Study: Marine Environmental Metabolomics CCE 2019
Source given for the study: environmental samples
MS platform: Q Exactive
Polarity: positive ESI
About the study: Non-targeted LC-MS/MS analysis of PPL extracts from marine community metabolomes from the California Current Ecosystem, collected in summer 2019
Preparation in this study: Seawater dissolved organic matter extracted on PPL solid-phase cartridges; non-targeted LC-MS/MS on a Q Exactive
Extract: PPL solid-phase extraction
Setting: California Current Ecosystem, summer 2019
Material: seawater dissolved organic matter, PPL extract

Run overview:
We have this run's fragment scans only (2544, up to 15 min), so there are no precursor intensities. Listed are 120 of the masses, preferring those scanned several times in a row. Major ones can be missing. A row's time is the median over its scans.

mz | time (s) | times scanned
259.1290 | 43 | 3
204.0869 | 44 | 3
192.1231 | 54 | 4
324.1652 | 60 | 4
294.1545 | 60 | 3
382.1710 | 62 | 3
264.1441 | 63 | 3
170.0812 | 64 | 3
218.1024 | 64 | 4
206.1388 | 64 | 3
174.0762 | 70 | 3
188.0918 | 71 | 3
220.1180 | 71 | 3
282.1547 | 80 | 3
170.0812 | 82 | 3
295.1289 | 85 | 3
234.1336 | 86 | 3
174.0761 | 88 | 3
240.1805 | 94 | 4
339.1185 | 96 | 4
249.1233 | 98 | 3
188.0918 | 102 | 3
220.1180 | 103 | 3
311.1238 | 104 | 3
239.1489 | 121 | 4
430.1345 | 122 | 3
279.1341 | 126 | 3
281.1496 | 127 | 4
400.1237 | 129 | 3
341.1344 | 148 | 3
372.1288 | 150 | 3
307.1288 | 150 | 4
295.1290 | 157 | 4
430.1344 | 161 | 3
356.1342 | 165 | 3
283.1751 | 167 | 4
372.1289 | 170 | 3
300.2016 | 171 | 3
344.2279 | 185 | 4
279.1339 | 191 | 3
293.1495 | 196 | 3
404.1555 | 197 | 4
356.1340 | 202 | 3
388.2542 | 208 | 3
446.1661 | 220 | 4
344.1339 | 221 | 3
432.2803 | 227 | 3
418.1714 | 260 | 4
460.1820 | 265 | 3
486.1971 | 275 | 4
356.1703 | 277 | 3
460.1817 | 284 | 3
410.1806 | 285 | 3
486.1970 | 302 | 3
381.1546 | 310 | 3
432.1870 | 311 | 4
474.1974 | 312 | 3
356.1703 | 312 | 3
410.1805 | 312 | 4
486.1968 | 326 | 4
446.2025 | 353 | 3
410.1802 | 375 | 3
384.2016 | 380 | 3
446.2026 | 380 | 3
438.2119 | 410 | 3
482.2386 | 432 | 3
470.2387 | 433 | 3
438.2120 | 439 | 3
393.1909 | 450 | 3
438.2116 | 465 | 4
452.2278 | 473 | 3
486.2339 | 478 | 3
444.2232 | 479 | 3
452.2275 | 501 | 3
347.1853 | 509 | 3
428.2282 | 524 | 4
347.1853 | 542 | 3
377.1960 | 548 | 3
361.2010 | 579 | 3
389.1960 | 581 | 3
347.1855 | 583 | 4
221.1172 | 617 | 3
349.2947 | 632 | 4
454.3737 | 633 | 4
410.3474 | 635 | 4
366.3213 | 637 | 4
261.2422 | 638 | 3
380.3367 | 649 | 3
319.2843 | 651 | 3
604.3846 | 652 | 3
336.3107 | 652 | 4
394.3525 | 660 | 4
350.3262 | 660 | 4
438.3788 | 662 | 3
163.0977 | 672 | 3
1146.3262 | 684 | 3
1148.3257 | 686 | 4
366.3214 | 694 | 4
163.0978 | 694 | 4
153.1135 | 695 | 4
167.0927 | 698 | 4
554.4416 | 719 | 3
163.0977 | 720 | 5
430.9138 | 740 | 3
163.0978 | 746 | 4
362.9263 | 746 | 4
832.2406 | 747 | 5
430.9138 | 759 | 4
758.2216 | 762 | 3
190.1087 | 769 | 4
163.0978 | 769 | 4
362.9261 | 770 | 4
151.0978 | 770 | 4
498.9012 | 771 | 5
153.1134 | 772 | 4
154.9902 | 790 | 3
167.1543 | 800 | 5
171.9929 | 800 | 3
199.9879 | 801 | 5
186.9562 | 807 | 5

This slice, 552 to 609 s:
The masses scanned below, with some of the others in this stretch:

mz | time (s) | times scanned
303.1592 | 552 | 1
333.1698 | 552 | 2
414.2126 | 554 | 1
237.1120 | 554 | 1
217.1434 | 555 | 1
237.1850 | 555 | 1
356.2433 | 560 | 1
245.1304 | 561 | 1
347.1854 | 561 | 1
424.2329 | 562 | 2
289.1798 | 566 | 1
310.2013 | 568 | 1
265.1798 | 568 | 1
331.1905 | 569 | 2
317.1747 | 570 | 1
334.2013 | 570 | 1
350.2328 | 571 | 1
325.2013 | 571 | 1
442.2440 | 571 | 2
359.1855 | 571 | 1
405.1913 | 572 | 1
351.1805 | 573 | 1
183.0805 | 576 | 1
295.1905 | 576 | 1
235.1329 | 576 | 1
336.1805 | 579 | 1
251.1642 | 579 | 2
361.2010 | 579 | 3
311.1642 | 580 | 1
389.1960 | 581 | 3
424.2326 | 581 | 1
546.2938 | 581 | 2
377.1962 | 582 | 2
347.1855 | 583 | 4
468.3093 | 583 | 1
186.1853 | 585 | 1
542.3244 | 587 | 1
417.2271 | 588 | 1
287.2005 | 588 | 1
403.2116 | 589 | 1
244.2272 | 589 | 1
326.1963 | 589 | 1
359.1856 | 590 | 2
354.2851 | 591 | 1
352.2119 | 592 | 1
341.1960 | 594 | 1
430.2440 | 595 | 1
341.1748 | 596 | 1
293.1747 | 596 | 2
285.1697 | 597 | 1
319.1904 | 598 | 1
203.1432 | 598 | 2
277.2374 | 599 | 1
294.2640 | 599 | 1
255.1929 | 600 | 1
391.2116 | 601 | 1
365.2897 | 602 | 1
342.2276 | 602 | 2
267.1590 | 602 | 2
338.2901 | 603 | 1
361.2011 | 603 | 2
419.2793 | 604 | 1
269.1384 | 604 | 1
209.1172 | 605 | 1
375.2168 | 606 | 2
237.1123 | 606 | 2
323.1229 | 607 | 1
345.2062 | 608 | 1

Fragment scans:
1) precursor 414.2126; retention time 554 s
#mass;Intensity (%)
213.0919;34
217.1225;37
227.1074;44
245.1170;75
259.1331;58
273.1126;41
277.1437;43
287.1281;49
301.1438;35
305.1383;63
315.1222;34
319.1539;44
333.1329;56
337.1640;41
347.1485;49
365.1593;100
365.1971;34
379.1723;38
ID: C20H32NO8+; most likely C20H28O8 as [M+NH4]+. No structure assigned.

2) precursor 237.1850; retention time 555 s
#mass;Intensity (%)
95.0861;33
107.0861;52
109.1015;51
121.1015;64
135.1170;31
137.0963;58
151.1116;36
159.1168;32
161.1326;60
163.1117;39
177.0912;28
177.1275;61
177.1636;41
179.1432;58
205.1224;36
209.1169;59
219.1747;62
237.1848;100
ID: Composition C15H25O2+; not identified further.
Fragment ions: 95.0861 C7H11+; 107.0861 C8H11+; 109.1015 C8H13+; 121.1015 C9H13+; 135.1170 C10H15+; 137.0963 C9H13O+; 151.1116 C10H15O+ loss of C5H10O; 159.1168 C12H15+; 161.1326 C12H17+ loss of C3H8O2; 163.1117 C11H15O+ loss of C4H10O; 177.1275 C12H17O+ loss of C3H8O; 177.1636 C13H21+ loss of C2H4O2; 179.1432 C12H19O+ loss of C3H6O; 219.1747 C15H23O+ loss of H2O; 237.1848 C15H25O2+ precursor

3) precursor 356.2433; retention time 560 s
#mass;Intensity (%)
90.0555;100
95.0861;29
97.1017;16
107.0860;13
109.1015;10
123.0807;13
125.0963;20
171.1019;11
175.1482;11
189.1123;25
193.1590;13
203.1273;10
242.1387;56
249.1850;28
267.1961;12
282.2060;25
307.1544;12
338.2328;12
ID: C19H34NO5+; most likely C19H33NO5 as [M+H]+. No structure assigned. Class: Carboxylic acids and derivatives.
Fragment ions: 90.0555 C3H8NO2+; 95.0861 C7H11+; 97.1017 C7H13+; 107.0860 C8H11+; 109.1015 C8H13+; 123.0807 C8H11O+; 125.0963 C8H13O+; 171.1019 C9H15O3+; 175.1482 C13H19+; 189.1123 C9H17O4+; 193.1590 C13H21O+; 242.1387 C12H20NO4+; 249.1850 C16H25O2+; 267.1961 C16H27O3+ loss of C3H7NO2

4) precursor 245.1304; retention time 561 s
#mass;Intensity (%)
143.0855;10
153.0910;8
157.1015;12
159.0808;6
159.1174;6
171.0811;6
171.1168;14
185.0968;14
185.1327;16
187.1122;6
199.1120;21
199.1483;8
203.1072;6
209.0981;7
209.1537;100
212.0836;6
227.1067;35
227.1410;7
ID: Precursor loses HCl to 209.1537. Small ions: 159.1174 C12H15+, 159.0808 C11H11O+, 157.1015 C12H13+.

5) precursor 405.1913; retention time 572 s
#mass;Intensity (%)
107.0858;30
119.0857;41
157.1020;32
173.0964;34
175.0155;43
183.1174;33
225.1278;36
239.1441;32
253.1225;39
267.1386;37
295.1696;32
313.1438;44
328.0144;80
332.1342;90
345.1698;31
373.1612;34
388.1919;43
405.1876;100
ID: C22H29O7+; most likely C22H28O7 as [M+H]+. No structure assigned.
Fragment ions: 107.0858 C8H11+; 119.0857 C9H11+; 157.1020 C12H13+; 173.0964 C12H13O+; 183.1174 C14H15+; 225.1278 C16H17O+; 239.1441 C17H19O+; 253.1225 C17H17O2+; 267.1386 C18H19O2+; 295.1696 C20H23O2+; 313.1438 C19H21O4+ loss of C3H8O3; 405.1876 C22H29O7+ precursor

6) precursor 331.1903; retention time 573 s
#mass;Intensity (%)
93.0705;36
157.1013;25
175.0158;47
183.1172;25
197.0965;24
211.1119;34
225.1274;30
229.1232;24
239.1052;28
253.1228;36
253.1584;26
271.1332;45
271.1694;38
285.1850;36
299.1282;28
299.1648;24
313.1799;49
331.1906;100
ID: Composition C20H27O4+; not identified further.
Fragment ions: 93.0705 C7H9+; 157.1013 C12H13+; 183.1172 C14H15+; 197.0965 C14H13O+; 211.1119 C15H15O+; 225.1274 C16H17O+; 229.1232 C15H17O2+; 253.1228 C17H17O2+; 271.1332 C17H19O3+ loss of C3H8O; 271.1694 C18H23O2+ loss of C2H4O2; 299.1648 C19H23O3+ loss of CH4O; 331.1906 C20H27O4+ precursor

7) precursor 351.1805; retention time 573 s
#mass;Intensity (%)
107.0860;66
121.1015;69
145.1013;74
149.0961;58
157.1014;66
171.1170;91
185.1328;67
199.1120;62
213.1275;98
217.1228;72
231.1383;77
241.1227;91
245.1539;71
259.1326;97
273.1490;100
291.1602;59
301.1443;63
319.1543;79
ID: C19H27O6+; most likely C19H26O6 as [M+H]+. No structure assigned.
Fragment ions: 107.0860 C8H11+; 121.1015 C9H13+; 145.1013 C11H13+; 149.0961 C10H13O+; 157.1014 C12H13+; 171.1170 C13H15+; 185.1328 C14H17+; 199.1120 C14H15O+; 213.1275 C15H17O+; 217.1228 C14H17O2+; 231.1383 C15H19O2+; 241.1227 C16H17O2+; 245.1539 C16H21O2+; 273.1490 C17H21O3+ loss of C2H6O3; 291.1602 C17H23O4+ loss of C2H4O2; 301.1443 C18H21O4+; 319.1543 C18H23O5+ loss of CH4O

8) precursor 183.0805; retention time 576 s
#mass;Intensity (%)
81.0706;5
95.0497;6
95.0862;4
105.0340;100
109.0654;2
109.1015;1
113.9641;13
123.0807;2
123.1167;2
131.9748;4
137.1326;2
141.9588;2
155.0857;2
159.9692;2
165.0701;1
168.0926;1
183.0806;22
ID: Composition C13H11O+; not identified further. Class: Benzene and substituted derivatives.
Fragment ions: 95.0497 C6H7O+ loss of C7H4; 105.0340 C7H5O+ loss of C6H6; 183.0806 C13H11O+ precursor

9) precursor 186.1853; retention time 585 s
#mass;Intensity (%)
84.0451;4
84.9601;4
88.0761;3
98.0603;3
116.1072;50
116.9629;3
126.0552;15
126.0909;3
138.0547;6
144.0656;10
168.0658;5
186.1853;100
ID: C11H24NO+; most likely C11H23NO as [M+H]+. No structure assigned.
Fragment ions: 88.0761 C4H10NO+ loss of C7H14; 116.1072 C6H14NO+ loss of C5H10; 186.1853 C11H24NO+ precursor
Ranked candidates for C11H23NO [M+H]+: N-[(2S)-2-methylbutyl]hexanamide, CCCCCC(=O)NCC(C)CC 0.20; N-pentylhexanamide, CCCCCNC(=O)CCCCC 0.08; CCC(C)CNC(=O)C(C)C(C)C (in silico) 0.07; 3-methyl-N-(2-methylbutyl)pentanamide, CCC(C)CNC(=O)CC(C)CC 0.05; something else 0.60

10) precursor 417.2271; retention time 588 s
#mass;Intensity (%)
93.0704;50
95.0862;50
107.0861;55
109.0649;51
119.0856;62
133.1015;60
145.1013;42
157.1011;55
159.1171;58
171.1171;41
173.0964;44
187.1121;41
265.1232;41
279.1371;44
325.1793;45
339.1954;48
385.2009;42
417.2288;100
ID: Composition C24H33O6+; not identified further.
Fragment ions: 93.0704 C7H9+; 95.0862 C7H11+; 107.0861 C8H11+; 109.0649 C7H9O+; 119.0856 C9H11+; 133.1015 C10H13+; 145.1013 C11H13+; 157.1011 C12H13+; 159.1171 C12H15+; 171.1171 C13H15+; 173.0964 C12H13O+; 187.1121 C13H15O+; 417.2288 C24H33O6+ precursor

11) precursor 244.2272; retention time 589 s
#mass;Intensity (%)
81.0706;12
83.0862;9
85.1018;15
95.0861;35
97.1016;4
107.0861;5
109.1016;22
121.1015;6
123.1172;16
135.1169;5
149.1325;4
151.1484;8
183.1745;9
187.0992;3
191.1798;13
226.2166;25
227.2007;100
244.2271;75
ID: [M+H]+ of C14H29NO2; probably N-lauroylethanolamine, CCCCCCCCCCCC(=O)NCCO or a near isomer. Class: Organonitrogen compounds.
Fragment ions: 81.0706 C6H9+; 83.0862 C6H11+; 85.1018 C6H13+; 95.0861 C7H11+; 97.1016 C7H13+; 107.0861 C8H11+; 109.1016 C8H13+; 121.1015 C9H13+; 123.1172 C9H15+; 151.1484 C11H19+; 183.1745 C12H23O+ loss of C2H7NO; 191.1798 C14H23+ loss of 2 H2O + NH3; 226.2166 C14H28NO+ loss of H2O; 227.2007 C14H27O2+ loss of NH3; 244.2271 C14H30NO2+ precursor

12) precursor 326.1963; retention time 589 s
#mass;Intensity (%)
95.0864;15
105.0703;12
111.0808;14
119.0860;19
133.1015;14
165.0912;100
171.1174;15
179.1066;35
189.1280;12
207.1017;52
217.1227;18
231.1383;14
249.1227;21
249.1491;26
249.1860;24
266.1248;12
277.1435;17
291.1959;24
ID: C17H28NO5+; most likely C17H24O5 as [M+NH4]+. No structure assigned.
Fragment ions: 95.0864 C7H11+; 105.0703 C8H9+; 111.0808 C7H11O+; 119.0860 C9H11+; 133.1015 C10H13+; 165.0912 C10H13O2+; 171.1174 C13H15+; 179.1066 C11H15O2+; 189.1280 C13H17O+; 207.1017 C12H15O3+; 217.1227 C14H17O2+; 231.1383 C15H19O2+; 249.1491 C15H21O3+ loss of C2H7NO2; 249.1860 C16H25O2+ loss of CH3NO3

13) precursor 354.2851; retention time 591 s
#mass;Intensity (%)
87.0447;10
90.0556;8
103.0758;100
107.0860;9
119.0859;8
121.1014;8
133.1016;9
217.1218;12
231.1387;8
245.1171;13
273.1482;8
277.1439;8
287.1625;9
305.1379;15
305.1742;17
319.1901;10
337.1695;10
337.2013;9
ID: Small ions: 133.1016 C10H13+, 121.1014 C9H13+, 119.0859 C9H11+, 107.0860 C8H11+, 103.0758 C5H11O2+, 90.0556 C3H8NO2+, 87.0447 C4H7O2+.

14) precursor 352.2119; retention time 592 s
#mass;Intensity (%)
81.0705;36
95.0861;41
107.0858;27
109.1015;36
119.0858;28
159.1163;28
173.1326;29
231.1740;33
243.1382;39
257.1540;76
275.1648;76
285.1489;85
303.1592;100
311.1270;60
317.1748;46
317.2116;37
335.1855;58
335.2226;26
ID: C19H30NO5+; most likely C19H26O5 as [M+NH4]+. No structure assigned.
Fragment ions: 81.0705 C6H9+; 95.0861 C7H11+; 107.0858 C8H11+; 109.1015 C8H13+; 119.0858 C9H11+; 173.1326 C13H17+; 243.1382 C16H19O2+; 257.1540 C17H21O2+; 275.1648 C17H23O3+ loss of C2H7NO2; 285.1489 C18H21O3+

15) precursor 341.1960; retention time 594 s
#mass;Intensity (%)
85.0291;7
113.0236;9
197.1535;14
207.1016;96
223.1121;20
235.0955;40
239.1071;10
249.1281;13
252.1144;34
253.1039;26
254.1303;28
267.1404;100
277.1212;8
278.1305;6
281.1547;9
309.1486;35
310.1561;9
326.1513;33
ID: Composition C18H29O6+; not identified further. A better scan would help confirm this.

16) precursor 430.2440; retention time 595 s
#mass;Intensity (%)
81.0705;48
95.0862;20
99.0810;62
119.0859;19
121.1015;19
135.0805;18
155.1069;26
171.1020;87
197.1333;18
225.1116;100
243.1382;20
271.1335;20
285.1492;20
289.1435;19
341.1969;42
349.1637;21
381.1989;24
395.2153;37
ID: C21H36NO8+; most likely C21H32O8 as [M+NH4]+. No structure assigned.
Fragment ions: 81.0705 C6H9+; 95.0862 C7H11+; 99.0810 C6H11O+; 119.0859 C9H11+; 121.1015 C9H13+; 135.0805 C9H11O+; 155.1069 C9H15O2+; 171.1020 C9H15O3+; 197.1333 C15H17+; 285.1492 C18H21O3+; 341.1969 C18H29O6+ loss of C3H7NO2

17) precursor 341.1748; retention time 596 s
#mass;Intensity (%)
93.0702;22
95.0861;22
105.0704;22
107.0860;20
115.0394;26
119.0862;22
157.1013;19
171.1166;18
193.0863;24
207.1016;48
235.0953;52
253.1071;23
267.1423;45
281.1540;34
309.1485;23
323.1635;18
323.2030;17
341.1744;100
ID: Composition C21H25O4+; not identified further.
Fragment ions: 93.0702 C7H9+; 95.0861 C7H11+; 105.0704 C8H9+; 107.0860 C8H11+; 115.0394 C5H7O3+; 119.0862 C9H11+; 157.1013 C12H13+; 171.1166 C13H15+; 193.0863 C11H13O3+; 207.1016 C12H15O3+; 281.1540 C19H21O2+ loss of C2H4O2; 341.1744 C21H25O4+ precursor

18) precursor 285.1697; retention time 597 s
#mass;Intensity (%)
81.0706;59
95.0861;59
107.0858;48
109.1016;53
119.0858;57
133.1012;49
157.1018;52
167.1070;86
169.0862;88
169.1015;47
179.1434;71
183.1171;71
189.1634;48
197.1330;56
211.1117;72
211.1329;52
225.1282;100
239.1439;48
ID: C15H25O5+; most likely C15H24O5 as [M+H]+. No structure assigned.
Fragment ions: 81.0706 C6H9+; 95.0861 C7H11+; 107.0858 C8H11+; 109.1016 C8H13+; 119.0858 C9H11+; 133.1012 C10H13+; 157.1018 C12H13+; 167.1070 C10H15O2+; 169.0862 C9H13O3+; 169.1015 C13H13+; 179.1434 C12H19O+; 183.1171 C14H15+; 211.1329 C12H19O3+ loss of C3H6O2

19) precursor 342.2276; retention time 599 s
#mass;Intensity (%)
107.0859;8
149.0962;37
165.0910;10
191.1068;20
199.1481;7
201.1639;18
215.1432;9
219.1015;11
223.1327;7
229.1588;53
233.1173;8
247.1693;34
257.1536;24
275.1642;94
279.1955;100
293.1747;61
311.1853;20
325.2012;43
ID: C18H32NO5+; most likely C18H28O5 as [M+NH4]+. No structure assigned.

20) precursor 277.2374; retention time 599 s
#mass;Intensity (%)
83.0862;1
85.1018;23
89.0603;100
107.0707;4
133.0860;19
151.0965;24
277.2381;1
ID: Likely 2-[2-(2-nonoxyethoxy)ethoxy]ethanol, CCCCCCCCCOCCOCCOCCO (C15H32O4, [M+H]+).
Fragment ions: 85.1018 C6H13+ (*CCCCCC); 107.0707 C4H11O3+ (*OCCOCCO); 151.0965 C6H15O4+ (*OCCOCCOCCO); 277.2381 C15H33O4+ precursor
Ranked candidates for C15H32O4 [M+H]+: 2-[2-(2-nonoxyethoxy)ethoxy]ethanol, CCCCCCCCCOCCOCCOCCO 0.74; 2-[2-[2-(2-methyloctoxy)ethoxy]ethoxy]ethanol, CCCCCCC(C)COCCOCCOCCO 0.03; something else 0.23

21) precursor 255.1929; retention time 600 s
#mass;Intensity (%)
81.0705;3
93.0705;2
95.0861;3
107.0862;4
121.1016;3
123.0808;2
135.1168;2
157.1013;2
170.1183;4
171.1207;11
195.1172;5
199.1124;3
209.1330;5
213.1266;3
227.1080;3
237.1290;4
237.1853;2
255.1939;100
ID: Not annotated.

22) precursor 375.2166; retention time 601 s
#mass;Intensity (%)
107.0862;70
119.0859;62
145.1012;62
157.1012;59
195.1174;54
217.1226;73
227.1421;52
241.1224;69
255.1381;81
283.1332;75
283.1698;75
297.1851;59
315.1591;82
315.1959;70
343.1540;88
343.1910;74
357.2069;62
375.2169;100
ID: Composition C22H31O5+; not identified further.
Fragment ions: 107.0862 C8H11+; 119.0859 C9H11+; 145.1012 C11H13+; 157.1012 C12H13+; 195.1174 C15H15+; 217.1226 C14H17O2+; 241.1224 C16H17O2+; 255.1381 C17H19O2+; 283.1698 C19H23O2+ loss of C3H8O3; 297.1851 C20H25O2+ loss of C2H6O3; 315.1959 C20H27O3+ loss of C2H4O2; 343.1910 C21H27O4+ loss of CH4O; 357.2069 C22H29O4+ loss of H2O; 375.2169 C22H31O5+ precursor

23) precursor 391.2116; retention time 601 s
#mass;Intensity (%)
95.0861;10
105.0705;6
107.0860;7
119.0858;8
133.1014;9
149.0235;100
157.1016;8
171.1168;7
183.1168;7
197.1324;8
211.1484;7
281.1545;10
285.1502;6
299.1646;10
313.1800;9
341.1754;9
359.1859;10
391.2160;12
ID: C22H31O6+; most likely C22H30O6 as [M+H]+. No structure assigned.
Fragment ions: 95.0861 C7H11+; 105.0705 C8H9+; 107.0860 C8H11+; 119.0858 C9H11+; 133.1014 C10H13+; 149.0235 C8H5O3+; 157.1016 C12H13+; 171.1168 C13H15+; 183.1168 C14H15+; 197.1324 C15H17+; 211.1484 C16H19+; 281.1545 C19H21O2+; 285.1502 C18H21O3+; 299.1646 C19H23O3+ loss of C3H8O3; 341.1754 C21H25O4+; 359.1859 C21H27O5+ loss of CH4O; 391.2160 C22H31O6+ precursor

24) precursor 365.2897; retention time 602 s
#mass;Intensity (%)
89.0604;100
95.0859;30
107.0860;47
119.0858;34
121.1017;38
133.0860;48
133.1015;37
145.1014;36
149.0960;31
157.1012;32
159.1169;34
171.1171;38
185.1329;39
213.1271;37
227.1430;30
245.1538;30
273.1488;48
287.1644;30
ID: C19H41O6+; most likely C19H40O6 as [M+H]+. No structure assigned. A better scan would help confirm this.
Fragment ions: 89.0604 C4H9O2+; 95.0859 C7H11+; 107.0860 C8H11+; 119.0858 C9H11+; 121.1017 C9H13+; 133.0860 C6H13O3+; 133.1015 C10H13+; 145.1014 C11H13+; 149.0960 C10H13O+; 157.1012 C12H13+; 159.1169 C12H15+; 171.1171 C13H15+; 185.1329 C14H17+

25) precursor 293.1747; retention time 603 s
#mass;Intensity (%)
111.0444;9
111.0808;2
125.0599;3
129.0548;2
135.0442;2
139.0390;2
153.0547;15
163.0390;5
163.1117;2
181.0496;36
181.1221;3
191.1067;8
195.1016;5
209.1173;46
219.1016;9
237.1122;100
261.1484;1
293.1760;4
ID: C17H25O4+; most likely C17H24O4 as [M+H]+. No structure assigned.
Fragment ions: 111.0444 C6H7O2+; 153.0547 C8H9O3+; 163.0390 C9H7O3+; 181.0496 C9H9O4+; 191.1067 C12H15O2+; 195.1016 C11H15O3+ loss of C6H10O; 209.1173 C12H17O3+ loss of C5H8O; 219.1016 C13H15O3+ loss of C4H10O; 237.1122 C13H17O4+ loss of C4H8; 293.1760 C17H25O4+ precursor

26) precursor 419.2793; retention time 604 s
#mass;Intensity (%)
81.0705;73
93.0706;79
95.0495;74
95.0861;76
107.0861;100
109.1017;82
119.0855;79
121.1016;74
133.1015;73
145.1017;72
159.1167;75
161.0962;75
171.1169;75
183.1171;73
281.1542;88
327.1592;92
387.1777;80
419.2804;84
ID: C25H39O5+; most likely C25H38O5 as [M+H]+. No structure assigned.
Fragment ions: 81.0705 C6H9+; 93.0706 C7H9+; 95.0495 C6H7O+; 95.0861 C7H11+; 107.0861 C8H11+; 109.1017 C8H13+; 119.0855 C9H11+; 121.1016 C9H13+; 133.1015 C10H13+; 145.1017 C11H13+; 159.1167 C12H15+; 161.0962 C11H13O+; 171.1169 C13H15+; 183.1171 C14H15+; 419.2804 C25H39O5+ precursor
Ranked candidates for C25H38O5 [M+H]+: Asperophiobolin J, CC(C=CC(O)C(C)(C)O)C1CCC2(C)CC3C(C(=O)CC3(C)O)C(C=O)=CCC12 0.14; something else 0.86

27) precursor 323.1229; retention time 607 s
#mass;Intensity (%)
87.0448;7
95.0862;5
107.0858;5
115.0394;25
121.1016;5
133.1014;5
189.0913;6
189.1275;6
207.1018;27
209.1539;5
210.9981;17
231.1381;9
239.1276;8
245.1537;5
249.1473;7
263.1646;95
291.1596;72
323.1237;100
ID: Small ions: 133.1014 C10H13+, 121.1016 C9H13+, 115.0394 C5H7O3+, 107.0858 C8H11+, 87.0448 C4H7O2+.

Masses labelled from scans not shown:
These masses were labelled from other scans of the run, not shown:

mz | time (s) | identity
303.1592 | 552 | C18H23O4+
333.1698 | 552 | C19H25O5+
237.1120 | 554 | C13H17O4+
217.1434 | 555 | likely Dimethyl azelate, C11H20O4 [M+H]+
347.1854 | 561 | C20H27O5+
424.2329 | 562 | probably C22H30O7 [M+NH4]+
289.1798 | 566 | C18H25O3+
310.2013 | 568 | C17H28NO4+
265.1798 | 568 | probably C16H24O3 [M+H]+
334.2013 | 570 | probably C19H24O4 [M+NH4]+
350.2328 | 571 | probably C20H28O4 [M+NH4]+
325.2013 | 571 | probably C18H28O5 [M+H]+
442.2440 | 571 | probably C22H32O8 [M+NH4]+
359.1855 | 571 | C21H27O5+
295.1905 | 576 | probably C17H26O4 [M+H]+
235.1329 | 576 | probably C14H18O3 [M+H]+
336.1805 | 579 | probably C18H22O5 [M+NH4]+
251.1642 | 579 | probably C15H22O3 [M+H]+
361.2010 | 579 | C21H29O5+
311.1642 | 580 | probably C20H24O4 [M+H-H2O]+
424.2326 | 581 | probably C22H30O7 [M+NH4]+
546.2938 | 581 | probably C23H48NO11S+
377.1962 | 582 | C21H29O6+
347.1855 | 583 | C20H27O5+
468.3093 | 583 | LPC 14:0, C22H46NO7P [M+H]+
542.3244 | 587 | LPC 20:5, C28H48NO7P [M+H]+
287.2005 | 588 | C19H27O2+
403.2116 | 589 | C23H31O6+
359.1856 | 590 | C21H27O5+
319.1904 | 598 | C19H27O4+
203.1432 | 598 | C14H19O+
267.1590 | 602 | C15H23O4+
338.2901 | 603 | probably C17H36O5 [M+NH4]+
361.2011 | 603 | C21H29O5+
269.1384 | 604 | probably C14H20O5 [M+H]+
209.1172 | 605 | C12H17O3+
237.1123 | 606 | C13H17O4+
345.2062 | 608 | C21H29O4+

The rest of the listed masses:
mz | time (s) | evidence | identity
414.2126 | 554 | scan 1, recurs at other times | probably C20H28O8 [M+NH4]+ (perhaps background, or a peak's tail)
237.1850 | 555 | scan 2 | C15H25O2+
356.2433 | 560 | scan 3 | probably C19H33NO5 [M+H]+
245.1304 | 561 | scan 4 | unknown
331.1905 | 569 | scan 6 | C20H27O4+
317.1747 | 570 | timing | probably [M+H]+ of the molecule that gives 334.2013 (C19H24O4)
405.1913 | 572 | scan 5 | probably C22H28O7 [M+H]+
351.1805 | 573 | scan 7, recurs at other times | probably C19H26O6 [M+H]+ (perhaps background, or a peak's tail)
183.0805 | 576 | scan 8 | C13H11O+
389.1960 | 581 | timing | probably [M+H-H2O]+ of the molecule that gives 424.2326 (C22H30O7)
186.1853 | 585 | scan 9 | probably C11H23NO [M+H]+
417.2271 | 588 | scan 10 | C24H33O6+
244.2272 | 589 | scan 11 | likely N-lauroylethanolamine or an isomer, C14H29NO2 [M+H]+
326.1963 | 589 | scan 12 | probably C17H24O5 [M+NH4]+
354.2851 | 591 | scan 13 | unknown
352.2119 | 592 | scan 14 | probably C19H26O5 [M+NH4]+
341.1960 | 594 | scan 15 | probably C18H29O6+
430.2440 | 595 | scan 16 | probably C21H32O8 [M+NH4]+
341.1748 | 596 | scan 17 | C21H25O4+
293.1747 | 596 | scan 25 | probably C17H24O4 [M+H]+
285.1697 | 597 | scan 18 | probably C15H24O5 [M+H]+
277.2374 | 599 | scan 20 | likely 2-[2-(2-nonoxyethoxy)ethoxy]ethanol, C15H32O4 [M+H]+, usually a lab contaminant
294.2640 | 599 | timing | probably [M+NH4]+ of the molecule that gives 277.2374 (likely 2-[2-(2-nonoxyethoxy)ethoxy]ethanol), usually a lab contaminant
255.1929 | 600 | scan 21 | unknown
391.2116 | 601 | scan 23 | probably C22H30O6 [M+H]+
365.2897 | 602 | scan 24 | probably C19H40O6 [M+H]+
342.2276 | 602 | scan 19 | probably C18H28O5 [M+NH4]+
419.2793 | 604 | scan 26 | probably C25H38O5 [M+H]+
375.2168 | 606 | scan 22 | C22H31O5+
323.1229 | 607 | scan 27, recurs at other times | unknown (perhaps background, or a peak's tail)

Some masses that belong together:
- At 570 s, 2 masses probably come from one molecule, C19H24O4: 334.2013 [M+NH4]+ and 317.1747 [M+H]+.
- At 581 s, 2 masses probably come from one molecule, C22H30O7: 424.2326 [M+NH4]+ and 389.1960 [M+H-H2O]+.
- At 599 s, 2 masses probably come from one molecule, likely 2-[2-(2-nonoxyethoxy)ethoxy]ethanol (C15H32O4), usually a lab contaminant: 277.2374 [M+H]+ and 294.2640 [M+NH4]+.